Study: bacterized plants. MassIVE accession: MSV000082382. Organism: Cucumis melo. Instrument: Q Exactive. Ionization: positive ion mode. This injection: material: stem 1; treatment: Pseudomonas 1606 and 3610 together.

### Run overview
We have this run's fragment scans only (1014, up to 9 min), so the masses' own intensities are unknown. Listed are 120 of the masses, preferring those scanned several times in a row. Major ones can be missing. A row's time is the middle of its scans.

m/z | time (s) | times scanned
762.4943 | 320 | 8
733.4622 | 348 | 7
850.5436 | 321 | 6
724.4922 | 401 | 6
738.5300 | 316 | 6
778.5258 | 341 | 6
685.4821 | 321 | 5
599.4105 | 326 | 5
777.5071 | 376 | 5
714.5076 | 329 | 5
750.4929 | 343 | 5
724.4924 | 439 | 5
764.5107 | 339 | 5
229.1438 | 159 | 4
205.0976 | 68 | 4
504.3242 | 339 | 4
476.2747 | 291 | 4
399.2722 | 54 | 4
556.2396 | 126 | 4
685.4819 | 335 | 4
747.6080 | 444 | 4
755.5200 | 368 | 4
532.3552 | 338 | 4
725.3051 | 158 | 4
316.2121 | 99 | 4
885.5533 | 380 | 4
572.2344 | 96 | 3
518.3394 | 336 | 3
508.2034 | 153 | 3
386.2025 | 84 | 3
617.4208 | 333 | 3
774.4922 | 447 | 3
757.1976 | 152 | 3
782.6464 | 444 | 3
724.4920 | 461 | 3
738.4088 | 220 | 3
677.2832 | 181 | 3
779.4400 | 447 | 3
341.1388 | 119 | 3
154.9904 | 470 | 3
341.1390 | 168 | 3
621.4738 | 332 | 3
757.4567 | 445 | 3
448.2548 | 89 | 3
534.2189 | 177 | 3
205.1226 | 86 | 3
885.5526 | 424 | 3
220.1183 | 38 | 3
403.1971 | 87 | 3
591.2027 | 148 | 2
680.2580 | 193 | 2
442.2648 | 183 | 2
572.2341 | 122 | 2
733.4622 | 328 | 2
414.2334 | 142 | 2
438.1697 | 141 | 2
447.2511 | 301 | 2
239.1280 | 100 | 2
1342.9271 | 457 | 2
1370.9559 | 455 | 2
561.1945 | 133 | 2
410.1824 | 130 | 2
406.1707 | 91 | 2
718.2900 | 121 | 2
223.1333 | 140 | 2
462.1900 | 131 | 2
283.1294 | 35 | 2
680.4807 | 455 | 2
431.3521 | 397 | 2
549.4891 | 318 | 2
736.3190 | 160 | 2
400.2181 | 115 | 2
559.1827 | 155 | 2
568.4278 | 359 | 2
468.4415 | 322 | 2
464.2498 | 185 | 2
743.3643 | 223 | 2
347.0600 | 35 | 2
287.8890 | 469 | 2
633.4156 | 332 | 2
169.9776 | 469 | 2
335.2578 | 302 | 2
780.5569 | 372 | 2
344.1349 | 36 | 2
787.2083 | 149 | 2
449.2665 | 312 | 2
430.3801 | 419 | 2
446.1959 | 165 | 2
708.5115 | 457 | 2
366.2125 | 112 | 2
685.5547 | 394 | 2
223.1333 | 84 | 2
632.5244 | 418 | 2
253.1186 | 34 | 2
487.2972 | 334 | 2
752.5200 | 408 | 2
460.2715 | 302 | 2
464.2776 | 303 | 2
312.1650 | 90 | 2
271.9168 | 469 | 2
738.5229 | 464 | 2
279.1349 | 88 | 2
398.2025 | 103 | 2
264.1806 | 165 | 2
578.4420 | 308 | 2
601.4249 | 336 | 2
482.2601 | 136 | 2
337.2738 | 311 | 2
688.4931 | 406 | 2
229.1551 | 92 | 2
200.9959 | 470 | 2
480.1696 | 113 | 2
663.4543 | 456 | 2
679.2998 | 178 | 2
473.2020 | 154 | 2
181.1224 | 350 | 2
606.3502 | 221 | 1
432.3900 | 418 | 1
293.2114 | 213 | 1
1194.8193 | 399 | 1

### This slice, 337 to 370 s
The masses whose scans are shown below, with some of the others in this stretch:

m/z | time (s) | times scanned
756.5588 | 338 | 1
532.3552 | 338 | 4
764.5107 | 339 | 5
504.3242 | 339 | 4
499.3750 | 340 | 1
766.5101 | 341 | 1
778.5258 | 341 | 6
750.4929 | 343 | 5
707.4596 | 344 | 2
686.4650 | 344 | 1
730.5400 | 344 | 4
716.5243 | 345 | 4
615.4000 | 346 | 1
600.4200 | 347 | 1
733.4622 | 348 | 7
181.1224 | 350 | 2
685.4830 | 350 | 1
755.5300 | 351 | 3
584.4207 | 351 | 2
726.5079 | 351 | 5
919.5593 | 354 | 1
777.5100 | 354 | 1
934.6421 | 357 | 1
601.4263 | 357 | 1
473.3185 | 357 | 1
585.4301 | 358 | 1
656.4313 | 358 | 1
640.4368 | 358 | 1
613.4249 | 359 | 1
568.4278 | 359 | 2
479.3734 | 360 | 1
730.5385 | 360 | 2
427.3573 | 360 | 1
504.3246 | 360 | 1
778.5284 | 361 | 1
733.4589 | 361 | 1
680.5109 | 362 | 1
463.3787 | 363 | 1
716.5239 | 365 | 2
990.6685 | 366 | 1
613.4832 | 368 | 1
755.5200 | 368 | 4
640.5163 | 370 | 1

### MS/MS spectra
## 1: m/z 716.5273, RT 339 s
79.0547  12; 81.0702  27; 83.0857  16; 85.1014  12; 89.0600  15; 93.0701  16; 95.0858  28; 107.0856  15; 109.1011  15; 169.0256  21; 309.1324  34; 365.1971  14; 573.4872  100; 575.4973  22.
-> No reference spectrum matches. No formula scored well. Small ions: 109.1011 C8H13+, 107.0856 C8H11+, 95.0858 C7H11+, 93.0701 C7H9+, 89.0600 C4H9O2+, 85.1014 C6H13+, 83.0857 C6H11+, 81.0702 C6H9+, 79.0547 C6H7+.

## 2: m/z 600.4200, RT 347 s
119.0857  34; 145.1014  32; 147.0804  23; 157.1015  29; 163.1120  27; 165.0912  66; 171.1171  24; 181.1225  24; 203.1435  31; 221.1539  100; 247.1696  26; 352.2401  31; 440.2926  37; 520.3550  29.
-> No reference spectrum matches. No formula scored well. Small ions: 171.1171 C13H15+, 163.1120 C11H15O+, 157.1015 C12H13+, 145.1014 C11H13+, 119.0857 C9H11+.

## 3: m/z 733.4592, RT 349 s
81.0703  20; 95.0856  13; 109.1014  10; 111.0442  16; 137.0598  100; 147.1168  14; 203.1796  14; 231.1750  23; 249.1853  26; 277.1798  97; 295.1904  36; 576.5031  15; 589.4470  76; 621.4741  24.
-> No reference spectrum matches. Ranked ion formulas (unconfirmed): C38H71O9P2+ 0.08. Small ions: 147.1168 C11H15+, 111.0442 C6H7O2+, 109.1014 C8H13+, 95.0856 C7H11+, 81.0703 C6H9+.

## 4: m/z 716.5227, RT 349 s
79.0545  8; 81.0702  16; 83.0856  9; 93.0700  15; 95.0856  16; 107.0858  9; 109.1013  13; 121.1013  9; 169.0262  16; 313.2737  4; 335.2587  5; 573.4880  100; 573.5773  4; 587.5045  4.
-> Ion C39H75NO8P+, likely [M+NH4]+ of C39H71O8P; structure open.
Fragment ions: 79.0545 C6H7+; 81.0702 C6H9+; 83.0856 C6H11+; 93.0700 C7H9+; 95.0856 C7H11+; 107.0858 C8H11+; 109.1013 C8H13+; 121.1013 C9H13+; 169.0262 C4H10O5P+; 313.2737 C19H37O3+; 335.2587 C21H35O3+; 573.4880 C37H65O4+; 587.5045 C38H67O4+

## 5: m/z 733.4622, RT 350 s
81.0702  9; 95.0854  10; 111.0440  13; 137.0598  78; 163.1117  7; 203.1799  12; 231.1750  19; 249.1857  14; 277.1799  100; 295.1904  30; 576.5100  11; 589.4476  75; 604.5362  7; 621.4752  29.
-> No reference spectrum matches. No formula scored well. Small ions: 163.1117 C11H15O+, 111.0440 C6H7O2+, 95.0854 C7H11+, 81.0702 C6H9+.

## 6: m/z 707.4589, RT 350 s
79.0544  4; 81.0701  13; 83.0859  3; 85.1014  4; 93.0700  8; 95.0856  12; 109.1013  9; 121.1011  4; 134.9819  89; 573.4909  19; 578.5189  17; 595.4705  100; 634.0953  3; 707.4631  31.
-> Ion C38H69NaO8P+, likely [M+Na]+ of C38H69O8P; structure open.

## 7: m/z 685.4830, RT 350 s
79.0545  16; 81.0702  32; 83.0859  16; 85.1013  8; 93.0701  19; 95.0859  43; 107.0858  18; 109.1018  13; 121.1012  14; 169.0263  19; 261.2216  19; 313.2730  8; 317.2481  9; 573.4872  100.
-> Tentatively CCC=CCC=CCC=CCCCCCCCC(=O)OC(COC(=O)CCCCCCCCCCCCCCC)COP(=O)(O)OC or a related isomer (C38H69O8P, [M+H]+).
Fragment ions: 79.0545 C6H7+; 81.0702 C6H9+; 83.0859 C6H11+; 85.1013 C6H13+; 93.0701 C7H9+; 95.0859 C7H11+; 107.0858 C8H11+; 109.1018 C8H13+; 121.1012 C9H13+; 169.0263 C4H10O5P+; 261.2216 C18H29O+; 313.2730 C19H37O3+; 317.2481 C21H33O2+; 573.4872 C37H65O4+

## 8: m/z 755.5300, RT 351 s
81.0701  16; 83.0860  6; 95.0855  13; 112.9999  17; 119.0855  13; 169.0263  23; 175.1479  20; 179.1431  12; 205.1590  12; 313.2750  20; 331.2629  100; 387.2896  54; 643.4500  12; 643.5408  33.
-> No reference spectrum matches. No formula scored well. Small ions: 119.0855 C9H11+, 95.0855 C7H11+, 83.0860 C6H11+, 81.0701 C6H9+.

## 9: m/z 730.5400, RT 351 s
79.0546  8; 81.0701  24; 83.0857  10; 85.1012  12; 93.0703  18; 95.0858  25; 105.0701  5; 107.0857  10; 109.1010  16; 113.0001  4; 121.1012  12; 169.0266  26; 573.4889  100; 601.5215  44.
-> Ion formula probably C40H77NO8P+.
Fragment ions: 79.0546 C6H7+; 81.0701 C6H9+; 83.0857 C6H11+; 85.1012 C6H13+; 93.0703 C7H9+; 95.0858 C7H11+; 105.0701 C8H9+; 107.0857 C8H11+; 109.1010 C8H13+; 113.0001 CH6O4P+; 121.1012 C9H13+; 169.0266 C4H10O5P+; 573.4889 C37H65O4+; 601.5215 C39H69O4+

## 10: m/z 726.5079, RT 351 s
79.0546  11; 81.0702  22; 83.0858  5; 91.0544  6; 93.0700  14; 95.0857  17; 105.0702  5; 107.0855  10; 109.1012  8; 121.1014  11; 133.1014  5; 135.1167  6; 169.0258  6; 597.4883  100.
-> Tentatively CCC=CCC=CCC=CCCCCCCCC(=O)OC(COC(=O)CCCCCCCC=CCC=CCCCCC)COP(=O)(O)OC or a related isomer (C40H69O8P, [M+NH4]+).
Fragment ions: 79.0546 C6H7+; 81.0702 C6H9+; 83.0858 C6H11+; 91.0544 C7H7+; 93.0700 C7H9+; 95.0857 C7H11+; 105.0702 C8H9+; 107.0855 C8H11+; 109.1012 C8H13+; 121.1014 C9H13+; 133.1014 C10H13+; 135.1167 C10H15+; 169.0258 C4H10O5P+; 597.4883 C39H65O4+

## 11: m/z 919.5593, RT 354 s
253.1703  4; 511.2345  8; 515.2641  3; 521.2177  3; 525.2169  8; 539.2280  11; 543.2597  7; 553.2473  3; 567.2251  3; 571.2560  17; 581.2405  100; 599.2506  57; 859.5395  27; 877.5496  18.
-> Ion formula probably C55H75N4O8+.
Fragment ions: 253.1703 C17H21N2+; 539.2280 C31H31N4O5+; 543.2597 C31H35N4O5+; 571.2560 C32H35N4O6+; 581.2405 C33H33N4O6+; 599.2506 C33H35N4O7+; 859.5395 C53H71N4O6+ loss of C2H4O2; 877.5496 C53H73N4O7+ loss of C2H2O

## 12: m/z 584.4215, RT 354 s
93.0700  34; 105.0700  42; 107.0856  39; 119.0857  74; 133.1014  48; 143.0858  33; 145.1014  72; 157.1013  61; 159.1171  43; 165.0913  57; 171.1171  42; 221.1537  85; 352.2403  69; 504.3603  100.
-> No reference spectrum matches. Ranked ion formulas (unconfirmed): C38H54N3O2+ 0.29. Small ions: 171.1171 C13H15+, 165.0913 C10H13O2+, 159.1171 C12H15+, 157.1013 C12H13+, 145.1014 C11H13+, 143.0858 C11H11+, 133.1014 C10H13+, 119.0857 C9H11+, 107.0856 C8H11+, 105.0700 C8H9+, 93.0700 C7H9+.

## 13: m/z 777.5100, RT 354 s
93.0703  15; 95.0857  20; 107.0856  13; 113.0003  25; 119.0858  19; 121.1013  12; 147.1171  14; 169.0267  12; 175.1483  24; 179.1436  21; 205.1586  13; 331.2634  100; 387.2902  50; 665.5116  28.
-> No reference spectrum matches. No formula scored well. Small ions: 147.1171 C11H15+, 121.1013 C9H13+, 119.0858 C9H11+, 107.0856 C8H11+, 95.0857 C7H11+, 93.0703 C7H9+.

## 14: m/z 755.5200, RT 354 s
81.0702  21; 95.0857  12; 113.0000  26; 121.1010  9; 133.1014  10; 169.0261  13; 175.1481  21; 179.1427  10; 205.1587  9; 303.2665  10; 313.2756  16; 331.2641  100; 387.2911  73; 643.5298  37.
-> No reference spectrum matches. No formula scored well. Small ions: 133.1014 C10H13+, 121.1010 C9H13+, 95.0857 C7H11+, 81.0702 C6H9+.

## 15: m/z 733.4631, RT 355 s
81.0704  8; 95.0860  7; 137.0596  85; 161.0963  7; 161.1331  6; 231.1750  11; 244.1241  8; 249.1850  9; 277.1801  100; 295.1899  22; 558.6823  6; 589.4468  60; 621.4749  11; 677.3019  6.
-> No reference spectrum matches. Ranked ion formulas (unconfirmed): C38H70O11P+ 0.08. Small ions: 161.1331 C12H17+, 95.0860 C7H11+, 81.0704 C6H9+.

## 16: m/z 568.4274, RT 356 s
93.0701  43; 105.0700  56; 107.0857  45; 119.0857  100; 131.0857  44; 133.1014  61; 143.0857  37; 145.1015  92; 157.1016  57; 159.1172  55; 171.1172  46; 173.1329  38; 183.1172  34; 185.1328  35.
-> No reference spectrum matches. Ranked ion formulas (unconfirmed): C38H54N3O+ 0.23. Small ions: 173.1329 C13H17+, 171.1172 C13H15+, 159.1172 C12H15+, 157.1016 C12H13+, 145.1015 C11H13+, 143.0857 C11H11+, 133.1014 C10H13+, 131.0857 C10H11+, 119.0857 C9H11+, 107.0857 C8H11+, 105.0700 C8H9+, 93.0701 C7H9+.

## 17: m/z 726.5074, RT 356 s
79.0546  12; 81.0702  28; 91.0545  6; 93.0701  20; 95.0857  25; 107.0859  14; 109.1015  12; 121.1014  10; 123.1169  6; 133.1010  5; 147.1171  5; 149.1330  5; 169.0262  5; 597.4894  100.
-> Tentatively CCC=CCC=CCC=CCCCCCCCC(=O)OC(COC(=O)CCCCCCCC=CCC=CCCCCC)COP(=O)(O)OC or a related isomer (C40H69O8P, [M+NH4]+).
Fragment ions: 79.0546 C6H7+; 81.0702 C6H9+; 91.0545 C7H7+; 93.0701 C7H9+; 95.0857 C7H11+; 107.0859 C8H11+; 109.1015 C8H13+; 121.1014 C9H13+; 123.1169 C9H15+; 133.1010 C10H13+; 147.1171 C11H15+; 149.1330 C11H17+; 169.0262 C4H10O5P+; 597.4894 C39H65O4+

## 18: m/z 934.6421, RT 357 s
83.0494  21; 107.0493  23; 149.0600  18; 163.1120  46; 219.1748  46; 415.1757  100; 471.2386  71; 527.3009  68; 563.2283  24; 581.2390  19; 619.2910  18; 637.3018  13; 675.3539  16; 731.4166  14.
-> Likely CC(C)(C)c1cc(CCC(=O)OCC(CO)(COC(=O)CCc2cc(C(C)(C)C)c(O)c(C(C)(C)C)c2)COC(=O)CCc2cc(C(C)(C)C)c(O)c(C(C)(C)C)c2)cc(C(C)(C)C)c1O (C56H84O10, [M+NH4]+).
Candidates for C56H84O10 [M+NH4]+, with the chance of each: CC(C)(C)c1cc(CCC(=O)OCC(CO)(COC(=O)CCc2cc(C(C)(C)C)c(O)c(C(C)(C)C)c2)COC(=O)CCc2cc(C(C)(C)C)c(O)c(C(C)(C)C)c2)cc(C(C)(C)C)c1O 75%; none of these 25%
Fragment ions: 83.0494 C5H7O+; 107.0493 C7H7O+ hydroxybenzyl; 149.0600 C9H9O2+; 163.1120 C11H15O+; 219.1748 C15H23O+ (*Cc1cc(C(C)(C)C)c(O)c(C(C)(C)C)c1); 415.1757 C23H27O7+; 471.2386 C27H35O7+; 527.3009 C31H43O7+; 581.2390 C32H37O10+; 637.3018 C36H45O10+

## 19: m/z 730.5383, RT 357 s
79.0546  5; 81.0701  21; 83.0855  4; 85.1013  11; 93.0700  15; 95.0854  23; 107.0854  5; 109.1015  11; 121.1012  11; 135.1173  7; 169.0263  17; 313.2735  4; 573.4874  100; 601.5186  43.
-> Ion C40H77NO8P+, likely [M+NH4]+ of C40H73O8P; structure open.
Candidates for C40H73O8P [M+NH4]+, with the chance of each: CCC=CCC=CCC=CCCCCCCCCCC(=O)OC(COC(=O)CCCCCCCCCCCCCCC)COP(=O)(O)OC 10%; CCC=CCC=CCC=CCCCCCCCC(=O)OC(COC(=O)CCCCCCCCCCCCCCC)COP(=O)(O)OCCC (in silico) 5%; CCC=CCC=CCC=CCCCCCCCC(=O)OC(COC(=O)CCCCCCCCCCCCCCCCC)COP(=O)(O)OC 4%; none of these 81%
Fragment ions: 79.0546 C6H7+; 81.0701 C6H9+; 83.0855 C6H11+; 85.1013 C6H13+; 93.0700 C7H9+; 95.0854 C7H11+; 107.0854 C8H11+; 109.1015 C8H13+; 121.1012 C9H13+; 135.1173 C10H15+; 169.0263 C4H10O5P+; 313.2735 C19H37O3+; 573.4874 C37H65O4+; 601.5186 C39H69O4+

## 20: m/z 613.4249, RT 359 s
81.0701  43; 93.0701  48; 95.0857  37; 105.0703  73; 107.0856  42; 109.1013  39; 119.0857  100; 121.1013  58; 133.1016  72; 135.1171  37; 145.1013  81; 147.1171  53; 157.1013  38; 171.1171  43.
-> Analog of Antheraxanthin (CC(C=CC=C(C)C=CC1=C(C)CC(O)CC1(C)C)=CC=CC=C(C)C=CC=C(C)C=CC12OC1(C)CC(O)CC2(C)C); mass difference +27.9949, +CO. Formula C41H56O4, [M+H]+. The link is tentative.
Fragment ions: 93.0701 C7H9+; 95.0857 C7H11+; 105.0703 C8H9+; 107.0856 C8H11+; 109.1013 C8H13+; 119.0857 C9H11+; 121.1013 C9H13+; 133.1016 C10H13+; 135.1171 C10H15+; 145.1013 C11H13+; 147.1171 C11H15+; 157.1013 C12H13+; 171.1171 C13H15+

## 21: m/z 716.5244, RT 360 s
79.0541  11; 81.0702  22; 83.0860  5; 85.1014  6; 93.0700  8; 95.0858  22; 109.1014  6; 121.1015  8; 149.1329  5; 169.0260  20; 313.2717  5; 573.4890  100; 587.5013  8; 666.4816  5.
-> Ion C39H75NO8P+, likely [M+NH4]+ of C39H71O8P; structure open. Class: Glycerophospholipids.
Fragment ions: 79.0541 C6H7+; 81.0702 C6H9+; 83.0860 C6H11+; 85.1014 C6H13+; 93.0700 C7H9+; 95.0858 C7H11+; 109.1014 C8H13+; 121.1015 C9H13+; 149.1329 C11H17+; 169.0260 C4H10O5P+; 573.4890 C37H65O4+

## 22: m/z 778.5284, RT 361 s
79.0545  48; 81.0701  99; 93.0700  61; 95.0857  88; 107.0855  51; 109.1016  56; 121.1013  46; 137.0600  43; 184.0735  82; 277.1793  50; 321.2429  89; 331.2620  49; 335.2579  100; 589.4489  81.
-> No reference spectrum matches. No formula scored well. Small ions: 137.0600 C8H9O2+, 121.1013 C9H13+, 109.1016 C8H13+, 107.0855 C8H11+, 95.0857 C7H11+, 93.0700 C7H9+, 81.0701 C6H9+, 79.0545 C6H7+.

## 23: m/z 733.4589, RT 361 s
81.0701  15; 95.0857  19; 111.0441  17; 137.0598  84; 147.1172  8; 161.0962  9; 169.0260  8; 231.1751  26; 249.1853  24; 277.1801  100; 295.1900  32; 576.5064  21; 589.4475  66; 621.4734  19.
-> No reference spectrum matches. No formula scored well. Small ions: 147.1172 C11H15+, 111.0441 C6H7O2+, 95.0857 C7H11+, 81.0701 C6H9+.

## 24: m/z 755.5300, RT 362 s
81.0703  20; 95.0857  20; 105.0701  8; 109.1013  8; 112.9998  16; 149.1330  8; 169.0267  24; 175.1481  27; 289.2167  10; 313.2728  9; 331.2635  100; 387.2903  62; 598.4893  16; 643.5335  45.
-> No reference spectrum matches. No formula scored well. Small ions: 149.1330 C11H17+, 109.1013 C8H13+, 105.0701 C8H9+, 95.0857 C7H11+, 81.0703 C6H9+.

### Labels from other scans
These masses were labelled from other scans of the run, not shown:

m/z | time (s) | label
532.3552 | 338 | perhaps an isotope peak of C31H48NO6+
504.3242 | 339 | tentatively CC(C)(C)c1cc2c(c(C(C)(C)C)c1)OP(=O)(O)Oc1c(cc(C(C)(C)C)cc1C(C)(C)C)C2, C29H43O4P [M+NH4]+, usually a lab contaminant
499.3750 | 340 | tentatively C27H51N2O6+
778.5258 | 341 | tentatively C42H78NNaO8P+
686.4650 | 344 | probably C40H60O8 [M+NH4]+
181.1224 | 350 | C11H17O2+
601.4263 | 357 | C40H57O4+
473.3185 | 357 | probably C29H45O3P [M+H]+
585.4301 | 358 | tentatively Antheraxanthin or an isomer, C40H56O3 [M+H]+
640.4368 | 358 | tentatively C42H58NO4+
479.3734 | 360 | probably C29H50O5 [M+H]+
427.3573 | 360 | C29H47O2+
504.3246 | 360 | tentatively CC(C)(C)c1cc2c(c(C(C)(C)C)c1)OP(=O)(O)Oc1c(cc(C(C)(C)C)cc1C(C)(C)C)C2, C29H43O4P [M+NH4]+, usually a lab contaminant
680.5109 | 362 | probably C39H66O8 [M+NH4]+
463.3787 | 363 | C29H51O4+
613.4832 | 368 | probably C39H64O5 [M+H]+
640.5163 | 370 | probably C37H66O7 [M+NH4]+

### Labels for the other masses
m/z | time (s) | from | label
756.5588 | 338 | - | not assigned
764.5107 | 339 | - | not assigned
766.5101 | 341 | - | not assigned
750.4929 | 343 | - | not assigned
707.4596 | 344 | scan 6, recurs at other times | probably C38H69O8P [M+Na]+ (perhaps background, or a peak's tail)
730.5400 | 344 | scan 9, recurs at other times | tentatively C40H77NO8P+ (perhaps background, or a peak's tail)
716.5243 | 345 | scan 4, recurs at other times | probably C39H71O8P [M+NH4]+ (perhaps background, or a peak's tail)
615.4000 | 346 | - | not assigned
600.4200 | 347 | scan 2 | not assigned
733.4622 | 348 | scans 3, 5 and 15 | not assigned
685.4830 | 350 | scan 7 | tentatively CCC=CCC=CCC=CCCCCCCCC(=O)OC(COC(=O)CCCCCCCCCCCCCCC)COP(=O)(O)OC or an isomer, C38H69O8P [M+H]+
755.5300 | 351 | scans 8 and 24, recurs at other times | not assigned (perhaps background, or a peak's tail)
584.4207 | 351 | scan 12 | not assigned
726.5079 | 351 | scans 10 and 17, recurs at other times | tentatively CCC=CCC=CCC=CCCCCCCCC(=O)OC(COC(=O)CCCCCCCC=CCC=CCCCCC)COP(=O)(O)OC or an isomer, C40H69O8P [M+NH4]+ (perhaps background, or a peak's tail)
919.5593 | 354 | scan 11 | tentatively C55H75N4O8+
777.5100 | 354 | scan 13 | not assigned
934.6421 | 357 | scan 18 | likely CC(C)(C)c1cc(CCC(=O)OCC(CO)(COC(=O)CCc2cc(C(C)(C)C)c(O)c(C(C)(C)C)c2)COC(=O)CCc2cc(C(C)(C)C)c(O)c(C(C)(C)C)c2)cc(C(C)(C)C)c1O, C56H84O10 [M+NH4]+, usually a lab contaminant
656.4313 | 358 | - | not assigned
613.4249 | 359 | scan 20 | probably C41H56O4 [M+H]+
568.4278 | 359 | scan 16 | not assigned
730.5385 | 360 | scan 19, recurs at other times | probably C40H73O8P [M+NH4]+ (perhaps background, or a peak's tail)
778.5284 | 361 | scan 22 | not assigned
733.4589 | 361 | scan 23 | not assigned
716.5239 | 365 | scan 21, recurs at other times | probably C39H71O8P [M+NH4]+ (perhaps background, or a peak's tail)
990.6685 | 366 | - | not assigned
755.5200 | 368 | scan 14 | not assigned